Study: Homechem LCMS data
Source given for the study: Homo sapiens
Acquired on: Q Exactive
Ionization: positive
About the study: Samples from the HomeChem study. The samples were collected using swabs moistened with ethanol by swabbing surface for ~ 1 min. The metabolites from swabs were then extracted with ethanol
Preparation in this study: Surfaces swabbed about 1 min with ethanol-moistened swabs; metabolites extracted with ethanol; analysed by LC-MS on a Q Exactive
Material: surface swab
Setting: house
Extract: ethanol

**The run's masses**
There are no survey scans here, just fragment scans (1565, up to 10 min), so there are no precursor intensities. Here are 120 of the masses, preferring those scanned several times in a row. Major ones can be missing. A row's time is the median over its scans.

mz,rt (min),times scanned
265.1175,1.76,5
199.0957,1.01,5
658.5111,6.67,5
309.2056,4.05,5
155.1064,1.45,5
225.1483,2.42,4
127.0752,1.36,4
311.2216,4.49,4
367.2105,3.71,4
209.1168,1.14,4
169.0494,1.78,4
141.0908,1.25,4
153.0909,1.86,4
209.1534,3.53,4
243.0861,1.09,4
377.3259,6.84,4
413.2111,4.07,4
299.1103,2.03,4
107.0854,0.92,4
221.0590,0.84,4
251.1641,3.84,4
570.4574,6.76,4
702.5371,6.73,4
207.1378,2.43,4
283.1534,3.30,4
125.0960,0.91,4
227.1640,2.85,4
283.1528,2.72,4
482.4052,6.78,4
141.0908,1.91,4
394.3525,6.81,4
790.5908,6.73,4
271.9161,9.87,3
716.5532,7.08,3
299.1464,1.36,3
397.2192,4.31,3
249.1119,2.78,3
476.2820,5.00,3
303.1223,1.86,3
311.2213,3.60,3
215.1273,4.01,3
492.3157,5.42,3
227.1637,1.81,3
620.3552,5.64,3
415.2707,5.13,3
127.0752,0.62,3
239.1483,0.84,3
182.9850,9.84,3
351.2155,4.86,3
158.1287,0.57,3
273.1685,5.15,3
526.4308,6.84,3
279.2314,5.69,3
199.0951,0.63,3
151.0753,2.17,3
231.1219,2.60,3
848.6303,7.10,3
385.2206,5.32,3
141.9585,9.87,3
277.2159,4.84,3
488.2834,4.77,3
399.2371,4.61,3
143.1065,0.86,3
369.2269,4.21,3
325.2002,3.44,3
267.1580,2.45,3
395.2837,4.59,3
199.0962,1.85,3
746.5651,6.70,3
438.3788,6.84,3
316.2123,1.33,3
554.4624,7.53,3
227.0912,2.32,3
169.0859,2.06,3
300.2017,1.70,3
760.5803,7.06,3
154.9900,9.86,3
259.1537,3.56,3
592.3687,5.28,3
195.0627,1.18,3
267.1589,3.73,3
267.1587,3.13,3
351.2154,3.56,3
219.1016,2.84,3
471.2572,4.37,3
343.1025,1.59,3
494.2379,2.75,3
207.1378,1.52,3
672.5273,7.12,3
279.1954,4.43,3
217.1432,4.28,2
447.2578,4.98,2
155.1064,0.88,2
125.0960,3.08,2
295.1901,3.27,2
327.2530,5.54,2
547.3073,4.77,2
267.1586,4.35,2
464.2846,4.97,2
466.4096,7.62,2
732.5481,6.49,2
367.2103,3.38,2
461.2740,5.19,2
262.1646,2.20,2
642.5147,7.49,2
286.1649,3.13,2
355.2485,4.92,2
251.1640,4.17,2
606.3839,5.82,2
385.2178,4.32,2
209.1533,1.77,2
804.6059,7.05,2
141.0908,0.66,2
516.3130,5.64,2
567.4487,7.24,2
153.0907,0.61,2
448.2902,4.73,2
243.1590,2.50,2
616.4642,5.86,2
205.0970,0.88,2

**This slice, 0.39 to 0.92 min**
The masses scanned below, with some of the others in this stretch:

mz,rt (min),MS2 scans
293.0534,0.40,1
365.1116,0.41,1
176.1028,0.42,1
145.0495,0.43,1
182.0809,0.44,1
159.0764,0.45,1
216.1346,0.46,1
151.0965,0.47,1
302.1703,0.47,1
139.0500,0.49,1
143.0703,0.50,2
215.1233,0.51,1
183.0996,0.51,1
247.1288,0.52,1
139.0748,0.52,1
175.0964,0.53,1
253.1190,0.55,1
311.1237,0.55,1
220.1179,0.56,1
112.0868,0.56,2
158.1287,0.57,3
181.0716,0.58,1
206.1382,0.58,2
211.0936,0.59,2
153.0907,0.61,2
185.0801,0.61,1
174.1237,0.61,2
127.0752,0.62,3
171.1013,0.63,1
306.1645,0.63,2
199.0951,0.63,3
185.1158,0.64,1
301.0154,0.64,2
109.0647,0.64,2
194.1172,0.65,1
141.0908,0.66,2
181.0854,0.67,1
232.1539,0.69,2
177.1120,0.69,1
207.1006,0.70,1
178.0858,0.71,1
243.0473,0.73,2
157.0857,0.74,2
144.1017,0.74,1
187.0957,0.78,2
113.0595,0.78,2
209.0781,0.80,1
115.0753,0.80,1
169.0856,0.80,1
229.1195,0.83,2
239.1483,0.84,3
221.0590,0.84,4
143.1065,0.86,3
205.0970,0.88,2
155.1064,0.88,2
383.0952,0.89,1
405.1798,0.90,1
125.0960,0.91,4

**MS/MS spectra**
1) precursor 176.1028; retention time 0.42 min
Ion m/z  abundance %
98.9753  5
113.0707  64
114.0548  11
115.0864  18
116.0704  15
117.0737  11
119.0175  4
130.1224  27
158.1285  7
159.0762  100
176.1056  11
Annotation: Level 3: C6H13N3O3 | [M+H]+ | Citrulline or isomer | N=C(O)NCCCC(N)C(=O)O. Belongs to Organic acids and derivatives / Carboxylic acids and derivatives.

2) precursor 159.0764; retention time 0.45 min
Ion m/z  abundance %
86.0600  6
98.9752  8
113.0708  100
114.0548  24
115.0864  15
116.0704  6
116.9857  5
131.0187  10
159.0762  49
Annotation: Elutes with scan 1, and together they fit one molecule, C6H13N3O3, as [M+H]+ there and [M+H-NH3]+ here. That would make the ion C6H11N2O3+.

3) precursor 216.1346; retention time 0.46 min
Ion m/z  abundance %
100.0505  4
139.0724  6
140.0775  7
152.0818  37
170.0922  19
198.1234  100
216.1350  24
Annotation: Precursor loses H2O to 198.1234, C2H6O to 170.0922. Best ion formula, uncertain: C9H18N3O3+. A better scan would help confirm this. (p = 0.71)

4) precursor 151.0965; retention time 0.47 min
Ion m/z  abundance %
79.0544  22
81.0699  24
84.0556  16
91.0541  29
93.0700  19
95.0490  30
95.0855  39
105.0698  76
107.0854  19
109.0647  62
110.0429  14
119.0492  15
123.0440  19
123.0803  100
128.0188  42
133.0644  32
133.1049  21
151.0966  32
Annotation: Best ion formula, uncertain: C6H15O4+.

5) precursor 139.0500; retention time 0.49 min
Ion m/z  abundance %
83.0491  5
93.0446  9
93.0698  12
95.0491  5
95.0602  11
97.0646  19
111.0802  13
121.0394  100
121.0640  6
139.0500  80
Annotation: Precursor loses H2O to 121.0394, CO2 to 95.0602. Tentatively Urocanic acid, O=C(O)C=Cc1cnc[nH]1 (C6H6N2O2, [M+H]+). (p = 0.65).
Candidates for C6H6N2O2 [M+H]+, with the chance of each:
  Urocanic acid, O=C(O)C=Cc1cnc[nH]1 (65%)
  none of these (35%)

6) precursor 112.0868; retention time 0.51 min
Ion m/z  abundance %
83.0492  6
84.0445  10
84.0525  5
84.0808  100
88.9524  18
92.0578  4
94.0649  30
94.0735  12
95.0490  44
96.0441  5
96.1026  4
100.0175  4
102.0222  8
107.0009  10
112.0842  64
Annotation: Likely formula C5H9N3 ([M+H]+, ion C5H10N3+).

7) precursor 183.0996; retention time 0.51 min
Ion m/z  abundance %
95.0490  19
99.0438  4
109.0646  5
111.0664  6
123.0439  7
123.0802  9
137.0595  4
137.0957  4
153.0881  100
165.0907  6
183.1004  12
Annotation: Precursor loses CH2O to 153.0881. Fragment formulas: 123.0802 C8H11O+, 123.0439 C7H7O2+, 95.0490 C6H7O+. Likely formula C10H14O3 ([M+H]+, ion C10H15O3+).

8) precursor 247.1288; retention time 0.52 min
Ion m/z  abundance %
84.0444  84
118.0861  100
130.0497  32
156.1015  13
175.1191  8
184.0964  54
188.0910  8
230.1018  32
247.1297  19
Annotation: Precursor loses NH3 to 230.1018, C5H7NO3 to 118.0861. [M+H]+ of C10H18N2O5, probably gamma-glutamylvaline, CC(C)C(NC(=O)CCC(N)C(=O)O)C(=O)O. (p = 0.71). Likely class: Carboxylic acids and derivatives.
Candidates for C10H18N2O5 [M+H]+, with the chance of each:
  gamma-glutamylvaline, CC(C)C(NC(=O)CCC(N)C(=O)O)C(=O)O (71%)
  2-amino-5-[[(1S)-1-carboxybutyl]amino]-5-oxopentanoic acid, CCCC(NC(=O)CCC(N)C(=O)O)C(=O)O (8%)
  none of these (21%)

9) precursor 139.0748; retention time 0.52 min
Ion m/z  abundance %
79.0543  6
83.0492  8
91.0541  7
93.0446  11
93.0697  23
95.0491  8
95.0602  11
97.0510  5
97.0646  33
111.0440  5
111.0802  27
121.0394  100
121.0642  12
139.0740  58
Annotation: Precursor loses H2O to 121.0642, CO to 111.0802, C2H2O to 97.0646, CH2O2 to 93.0697. Ion formula C8H11O2+; adduct and structure open.

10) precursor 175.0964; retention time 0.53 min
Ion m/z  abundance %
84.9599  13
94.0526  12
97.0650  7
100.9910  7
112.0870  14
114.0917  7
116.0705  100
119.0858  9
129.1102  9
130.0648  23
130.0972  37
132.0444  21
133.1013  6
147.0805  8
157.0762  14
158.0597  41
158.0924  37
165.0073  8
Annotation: Best ion formula, uncertain: C8H15O4+. A better scan would help confirm this.

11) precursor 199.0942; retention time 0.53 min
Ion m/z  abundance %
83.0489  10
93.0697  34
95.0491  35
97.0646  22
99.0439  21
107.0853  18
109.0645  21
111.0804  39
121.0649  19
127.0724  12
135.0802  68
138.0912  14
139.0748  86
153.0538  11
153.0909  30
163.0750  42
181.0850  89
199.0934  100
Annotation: Best ion formula, uncertain: C6H11N6O2+. A better scan would help confirm this.

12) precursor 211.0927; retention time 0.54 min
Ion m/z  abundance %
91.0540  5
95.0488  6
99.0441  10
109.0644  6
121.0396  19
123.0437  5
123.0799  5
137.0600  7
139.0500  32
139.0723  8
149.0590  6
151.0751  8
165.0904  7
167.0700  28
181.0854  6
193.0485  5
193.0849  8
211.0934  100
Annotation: Best ion formula, uncertain: C9H16NaO4+. A better scan would help confirm this.

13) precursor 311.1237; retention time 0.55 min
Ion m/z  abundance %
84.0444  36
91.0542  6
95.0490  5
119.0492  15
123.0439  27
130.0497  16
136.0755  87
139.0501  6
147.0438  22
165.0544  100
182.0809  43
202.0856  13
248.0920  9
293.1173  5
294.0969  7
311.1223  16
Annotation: Neutral formula C14H18N2O6 ([M+H]+); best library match Glutamyltyrosine, SMILES NC(CCC(=O)NC(Cc1ccc(O)cc1)C(=O)O)C(=O)O. (Carboxylic acids and derivatives)

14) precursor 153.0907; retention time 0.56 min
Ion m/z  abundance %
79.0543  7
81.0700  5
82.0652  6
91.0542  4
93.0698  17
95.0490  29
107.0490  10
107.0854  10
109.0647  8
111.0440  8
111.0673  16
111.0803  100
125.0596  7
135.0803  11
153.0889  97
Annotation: Precursor loses C2H2O to 111.0803, C2H4O2 to 93.0698. Fragments with one fitting formula: 111.0803 C7H11O+, 107.0854 C8H11+, 107.0490 C7H7O+, 95.0490 C6H7O+, 93.0698 C7H9+. Candidate ion formulas, none certain: C9H13O2+, score 0.87. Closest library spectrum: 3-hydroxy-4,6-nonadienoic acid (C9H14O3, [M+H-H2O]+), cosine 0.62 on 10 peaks; too weak to name it.

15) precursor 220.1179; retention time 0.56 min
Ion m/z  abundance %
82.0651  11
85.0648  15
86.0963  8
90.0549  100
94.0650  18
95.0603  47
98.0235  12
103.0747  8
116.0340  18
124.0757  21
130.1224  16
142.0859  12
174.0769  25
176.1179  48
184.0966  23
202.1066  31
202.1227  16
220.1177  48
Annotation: Precursor loses H2O to 202.1066, 2 H2O to 184.0966, C2H6O to 174.0769. [M+H]+ of C9H17NO5, probably pantothenic acid, CC(C)(CO)C(O)C(=O)NCCC(=O)O. (p = 0.89).
Candidates for C9H17NO5 [M+H]+, with the chance of each:
  pantothenic acid, CC(C)(CO)C(O)C(=O)NCCC(=O)O (89%)
  none of these (11%)

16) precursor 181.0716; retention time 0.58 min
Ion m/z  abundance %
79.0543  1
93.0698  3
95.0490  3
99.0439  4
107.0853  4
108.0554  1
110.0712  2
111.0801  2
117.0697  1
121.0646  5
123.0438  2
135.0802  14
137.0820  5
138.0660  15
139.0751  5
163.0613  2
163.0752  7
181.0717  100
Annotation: Precursor loses H2O to 163.0613, HNCO to 138.0660, CO2 to 137.0820. Likely formula C7H8N4O2 ([M+H]+, ion C7H9N4O2+).

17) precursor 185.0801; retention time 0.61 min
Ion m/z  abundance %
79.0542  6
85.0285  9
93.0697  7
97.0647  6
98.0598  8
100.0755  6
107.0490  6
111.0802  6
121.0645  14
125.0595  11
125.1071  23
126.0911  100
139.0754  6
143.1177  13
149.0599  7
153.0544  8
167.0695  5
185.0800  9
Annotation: Precursor loses C2H4O2 to 125.0595, CH2O2 + H2O to 121.0645. Ion formula C9H13O4+; adduct and structure open. Much of the strong signal is not assigned to this ion.

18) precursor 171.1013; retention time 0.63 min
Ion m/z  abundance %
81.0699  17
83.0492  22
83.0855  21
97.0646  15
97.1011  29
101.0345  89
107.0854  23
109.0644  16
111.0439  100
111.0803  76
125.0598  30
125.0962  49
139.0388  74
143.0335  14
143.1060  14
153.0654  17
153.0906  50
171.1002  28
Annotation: Precursor loses H2O to 153.0906, C2H6O to 125.0598, C2H4O2 to 111.0803, C2H2O3 to 97.1011. Likely formula C9H14O3 ([M+H]+, ion C9H15O3+). (p = 0.87).
Candidates for C9H14O3 [M+H]+, with the chance of each:
  4-hydroxybut-2-enyl 2-methylbut-2-enoate, CC=C(C)C(=O)OCC=CCO (16%)
  4-hydroxybut-2-enyl 3-methylbut-2-enoate, CC(C)=CC(=O)OCC=CCO (6%)
  none of these (78%)

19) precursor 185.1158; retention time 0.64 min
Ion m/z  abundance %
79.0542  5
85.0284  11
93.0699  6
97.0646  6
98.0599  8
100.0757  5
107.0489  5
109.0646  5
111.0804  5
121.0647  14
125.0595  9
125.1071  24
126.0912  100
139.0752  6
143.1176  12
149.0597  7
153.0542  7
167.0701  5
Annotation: Fragments with one fitting formula: 143.1176 C7H15N2O+, 126.0912 C7H12NO+, 125.0595 C7H9O2+, 93.0699 C7H9+, 85.0284 C4H5O2+. Formula: undetermined. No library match.

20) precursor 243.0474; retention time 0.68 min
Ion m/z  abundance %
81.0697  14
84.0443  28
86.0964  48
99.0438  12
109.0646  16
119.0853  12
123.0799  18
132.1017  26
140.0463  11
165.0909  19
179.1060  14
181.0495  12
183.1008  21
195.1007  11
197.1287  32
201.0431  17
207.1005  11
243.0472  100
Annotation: Fragments with one fitting formula: 99.0438 C5H7O2+, 84.0443 C4H6NO+. Possible markers: 84.0443 (glutamate or glutamine fragment). Formula: undetermined. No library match.

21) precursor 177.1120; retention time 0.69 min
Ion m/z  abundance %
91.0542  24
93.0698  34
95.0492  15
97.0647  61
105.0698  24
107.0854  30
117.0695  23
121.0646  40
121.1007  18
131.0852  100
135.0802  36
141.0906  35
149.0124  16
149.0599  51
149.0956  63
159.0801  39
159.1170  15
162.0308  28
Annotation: Precursor loses 2 H2O to 141.0906. Fragment formulas: 141.0906 C8H13O2+, 105.0698 C8H9+, 97.0647 C6H9O+, 93.0698 C7H9+. Likely formula C8H16O4 ([M+H]+, ion C8H17O4+).

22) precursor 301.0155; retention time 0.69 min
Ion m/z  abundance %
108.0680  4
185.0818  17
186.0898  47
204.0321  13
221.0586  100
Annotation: Precursor loses SO3 to 221.0586. Candidate ion formulas, none certain: C10H10ClN4O3S+, score 0.36. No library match.

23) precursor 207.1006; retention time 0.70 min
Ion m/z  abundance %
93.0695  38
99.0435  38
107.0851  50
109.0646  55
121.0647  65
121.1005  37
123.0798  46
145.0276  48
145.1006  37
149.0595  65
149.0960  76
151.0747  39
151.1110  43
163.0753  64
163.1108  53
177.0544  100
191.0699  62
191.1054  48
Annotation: Precursor loses CO2 to 163.1108, C3H2O3 to 121.1005. Best ion formula, uncertain: C12H15O3+. (p = 0.78)

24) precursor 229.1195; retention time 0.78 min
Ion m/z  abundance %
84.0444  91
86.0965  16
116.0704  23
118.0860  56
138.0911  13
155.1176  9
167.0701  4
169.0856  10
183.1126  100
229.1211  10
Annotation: [M+H]+ of C10H16N2O4; a weak lead is Pyroglutamylvaline, CC(C)C(NC(=O)C1CCC(=O)N1)C(=O)O or something close to it. (p = 0.61) Likely class: Carboxylic acids and derivatives.

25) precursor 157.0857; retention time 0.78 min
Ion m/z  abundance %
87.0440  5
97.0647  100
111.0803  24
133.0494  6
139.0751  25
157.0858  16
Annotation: Precursor loses H2O to 139.0751, CH2O2 to 111.0803, C2H4O2 to 97.0647. Ion formula C8H13O3+; adduct and structure open. A better scan would help confirm this. (p = 0.98)

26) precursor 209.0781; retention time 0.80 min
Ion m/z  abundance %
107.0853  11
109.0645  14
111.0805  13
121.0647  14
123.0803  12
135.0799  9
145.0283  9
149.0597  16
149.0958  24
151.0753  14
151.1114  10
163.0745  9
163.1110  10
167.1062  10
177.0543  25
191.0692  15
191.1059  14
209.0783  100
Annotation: Likely formula C9H14O4 ([M+Na]+, ion C9H14NaO4+). This ion alone may not settle the call. (p = 0.89)

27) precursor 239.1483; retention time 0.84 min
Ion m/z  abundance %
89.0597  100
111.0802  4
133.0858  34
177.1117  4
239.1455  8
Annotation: Assigned product ions: 177.1117 C8H17O4+, 133.0858 C6H13O3+, 111.0802 C7H11O+, 89.0597 C4H9O2+. [M+H]+ of C10H22O6, probably pentaethylene glycol, OCCOCCOCCOCCOCCO. (p = 0.84). Likely class: Organooxygen compounds.
Candidates for C10H22O6 [M+H]+, with the chance of each:
  pentaethylene glycol, OCCOCCOCCOCCOCCO (84%)
  none of these (16%)

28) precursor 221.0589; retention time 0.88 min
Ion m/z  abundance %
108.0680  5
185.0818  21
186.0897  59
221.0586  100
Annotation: Precursor loses HCl to 185.0818. Likely formula C10H9ClN4 ([M+H]+, ion C10H10ClN4+). A better scan would help confirm this. (p = 0.87).
Candidates for C10H9ClN4 [M+H]+, with the chance of each:
  4-N-(6-chloropyridazin-3-yl)benzene-1,4-diamine, Nc1ccc(Nc2ccc(Cl)nn2)cc1 (23%)
  4-N-(5-chloropyrimidin-2-yl)benzene-1,4-diamine, Nc1ccc(Nc2ncc(Cl)cn2)cc1 (3%)
  Nc1ccc(Nc2nccc(Cl)n2)cc1 (in silico) (3%)
  none of these (71%)

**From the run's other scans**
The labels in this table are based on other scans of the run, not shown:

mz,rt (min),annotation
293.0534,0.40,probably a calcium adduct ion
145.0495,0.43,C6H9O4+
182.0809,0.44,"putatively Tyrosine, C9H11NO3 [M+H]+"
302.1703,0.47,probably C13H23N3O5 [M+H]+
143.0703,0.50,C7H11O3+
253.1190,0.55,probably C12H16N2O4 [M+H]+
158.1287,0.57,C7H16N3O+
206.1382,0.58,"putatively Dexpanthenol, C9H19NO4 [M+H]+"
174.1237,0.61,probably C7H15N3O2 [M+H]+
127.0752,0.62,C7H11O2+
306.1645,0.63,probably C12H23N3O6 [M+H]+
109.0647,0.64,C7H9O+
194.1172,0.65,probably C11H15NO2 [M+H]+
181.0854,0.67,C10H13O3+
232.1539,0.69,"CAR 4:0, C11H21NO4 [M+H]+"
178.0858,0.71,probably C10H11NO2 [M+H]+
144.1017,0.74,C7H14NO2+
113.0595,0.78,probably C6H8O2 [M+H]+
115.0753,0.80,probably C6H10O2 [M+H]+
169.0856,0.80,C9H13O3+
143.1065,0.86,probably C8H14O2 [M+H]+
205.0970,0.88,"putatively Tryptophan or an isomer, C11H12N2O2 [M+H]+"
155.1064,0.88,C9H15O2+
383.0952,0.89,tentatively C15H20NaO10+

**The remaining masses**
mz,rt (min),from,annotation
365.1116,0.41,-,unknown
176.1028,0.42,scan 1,"tentatively Citrulline or an isomer, C6H13N3O3 [M+H]+"
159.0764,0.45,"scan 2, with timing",probably [M+H-NH3]+ of the molecule that gives 176.1028 (tentatively Citrulline or an isomer)
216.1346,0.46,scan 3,tentatively C9H18N3O3+
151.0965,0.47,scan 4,tentatively C6H15O4+
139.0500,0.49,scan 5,"tentatively Urocanic acid, C6H6N2O2 [M+H]+"
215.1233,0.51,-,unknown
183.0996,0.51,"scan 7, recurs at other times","probably C10H14O3 [M+H]+ (perhaps background, or a peak's tail)"
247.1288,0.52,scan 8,"likely gamma-glutamylvaline, C10H18N2O5 [M+H]+"
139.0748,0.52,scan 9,probably C8H11O2+
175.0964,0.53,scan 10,tentatively C8H15O4+
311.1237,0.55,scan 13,"putatively Glutamyltyrosine, C14H18N2O6 [M+H]+"
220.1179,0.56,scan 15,"likely pantothenic acid, C9H17NO5 [M+H]+"
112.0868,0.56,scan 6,probably C5H9N3 [M+H]+
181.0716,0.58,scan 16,probably C7H8N4O2 [M+H]+
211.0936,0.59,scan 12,tentatively C9H16NaO4+
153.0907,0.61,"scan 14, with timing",probably [M+H-H2O]+ of the molecule that gives 171.1013 (C9H14O3)
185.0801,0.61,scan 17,probably C9H13O4+ (the spectrum may be mixed)
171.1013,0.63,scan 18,probably C9H14O3 [M+H]+
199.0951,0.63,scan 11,tentatively C6H11N6O2+
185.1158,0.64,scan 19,unknown
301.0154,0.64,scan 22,unknown
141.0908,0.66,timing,probably [M+H-2H2O]+ of the molecule that gives 177.1120 (C8H16O4)
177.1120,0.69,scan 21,probably C8H16O4 [M+H]+
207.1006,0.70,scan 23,tentatively C12H15O3+
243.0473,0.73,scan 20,unknown
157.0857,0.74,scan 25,probably C8H13O3+
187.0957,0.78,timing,probably [M+H]+ of the molecule that gives 209.0781 (C9H14O4)
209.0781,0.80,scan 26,probably C9H14O4 [M+Na]+
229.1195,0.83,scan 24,"tentatively Pyroglutamylvaline or an isomer, C10H16N2O4 [M+H]+"
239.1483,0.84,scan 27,"likely pentaethylene glycol, C10H22O6 [M+H]+, usually a lab contaminant"
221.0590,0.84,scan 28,probably C10H9ClN4 [M+H]+
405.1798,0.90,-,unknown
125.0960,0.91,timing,probably [M+H-H2O]+ of the molecule that gives 143.1065 (C8H14O2)

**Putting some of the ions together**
- At 0.42 min, 2 masses probably come from one molecule, tentatively Citrulline or an isomer (C6H13N3O3): 176.1028 [M+H]+ and 159.0764 [M+H-NH3]+.
- At 0.63 min, 2 masses probably come from one molecule, C9H14O3: 171.1013 [M+H]+ and 153.0907 [M+H-H2O]+.
- At 0.69 min, 2 masses probably come from one molecule, C8H16O4: 177.1120 [M+H]+ and 141.0908 [M+H-2H2O]+.
- At 0.80 min, 2 masses probably come from one molecule, C9H14O4: 209.0781 [M+Na]+ and 187.0957 [M+H]+.
- At 0.86 min, 2 masses probably come from one molecule, C8H14O2: 143.1065 [M+H]+ and 125.0960 [M+H-H2O]+.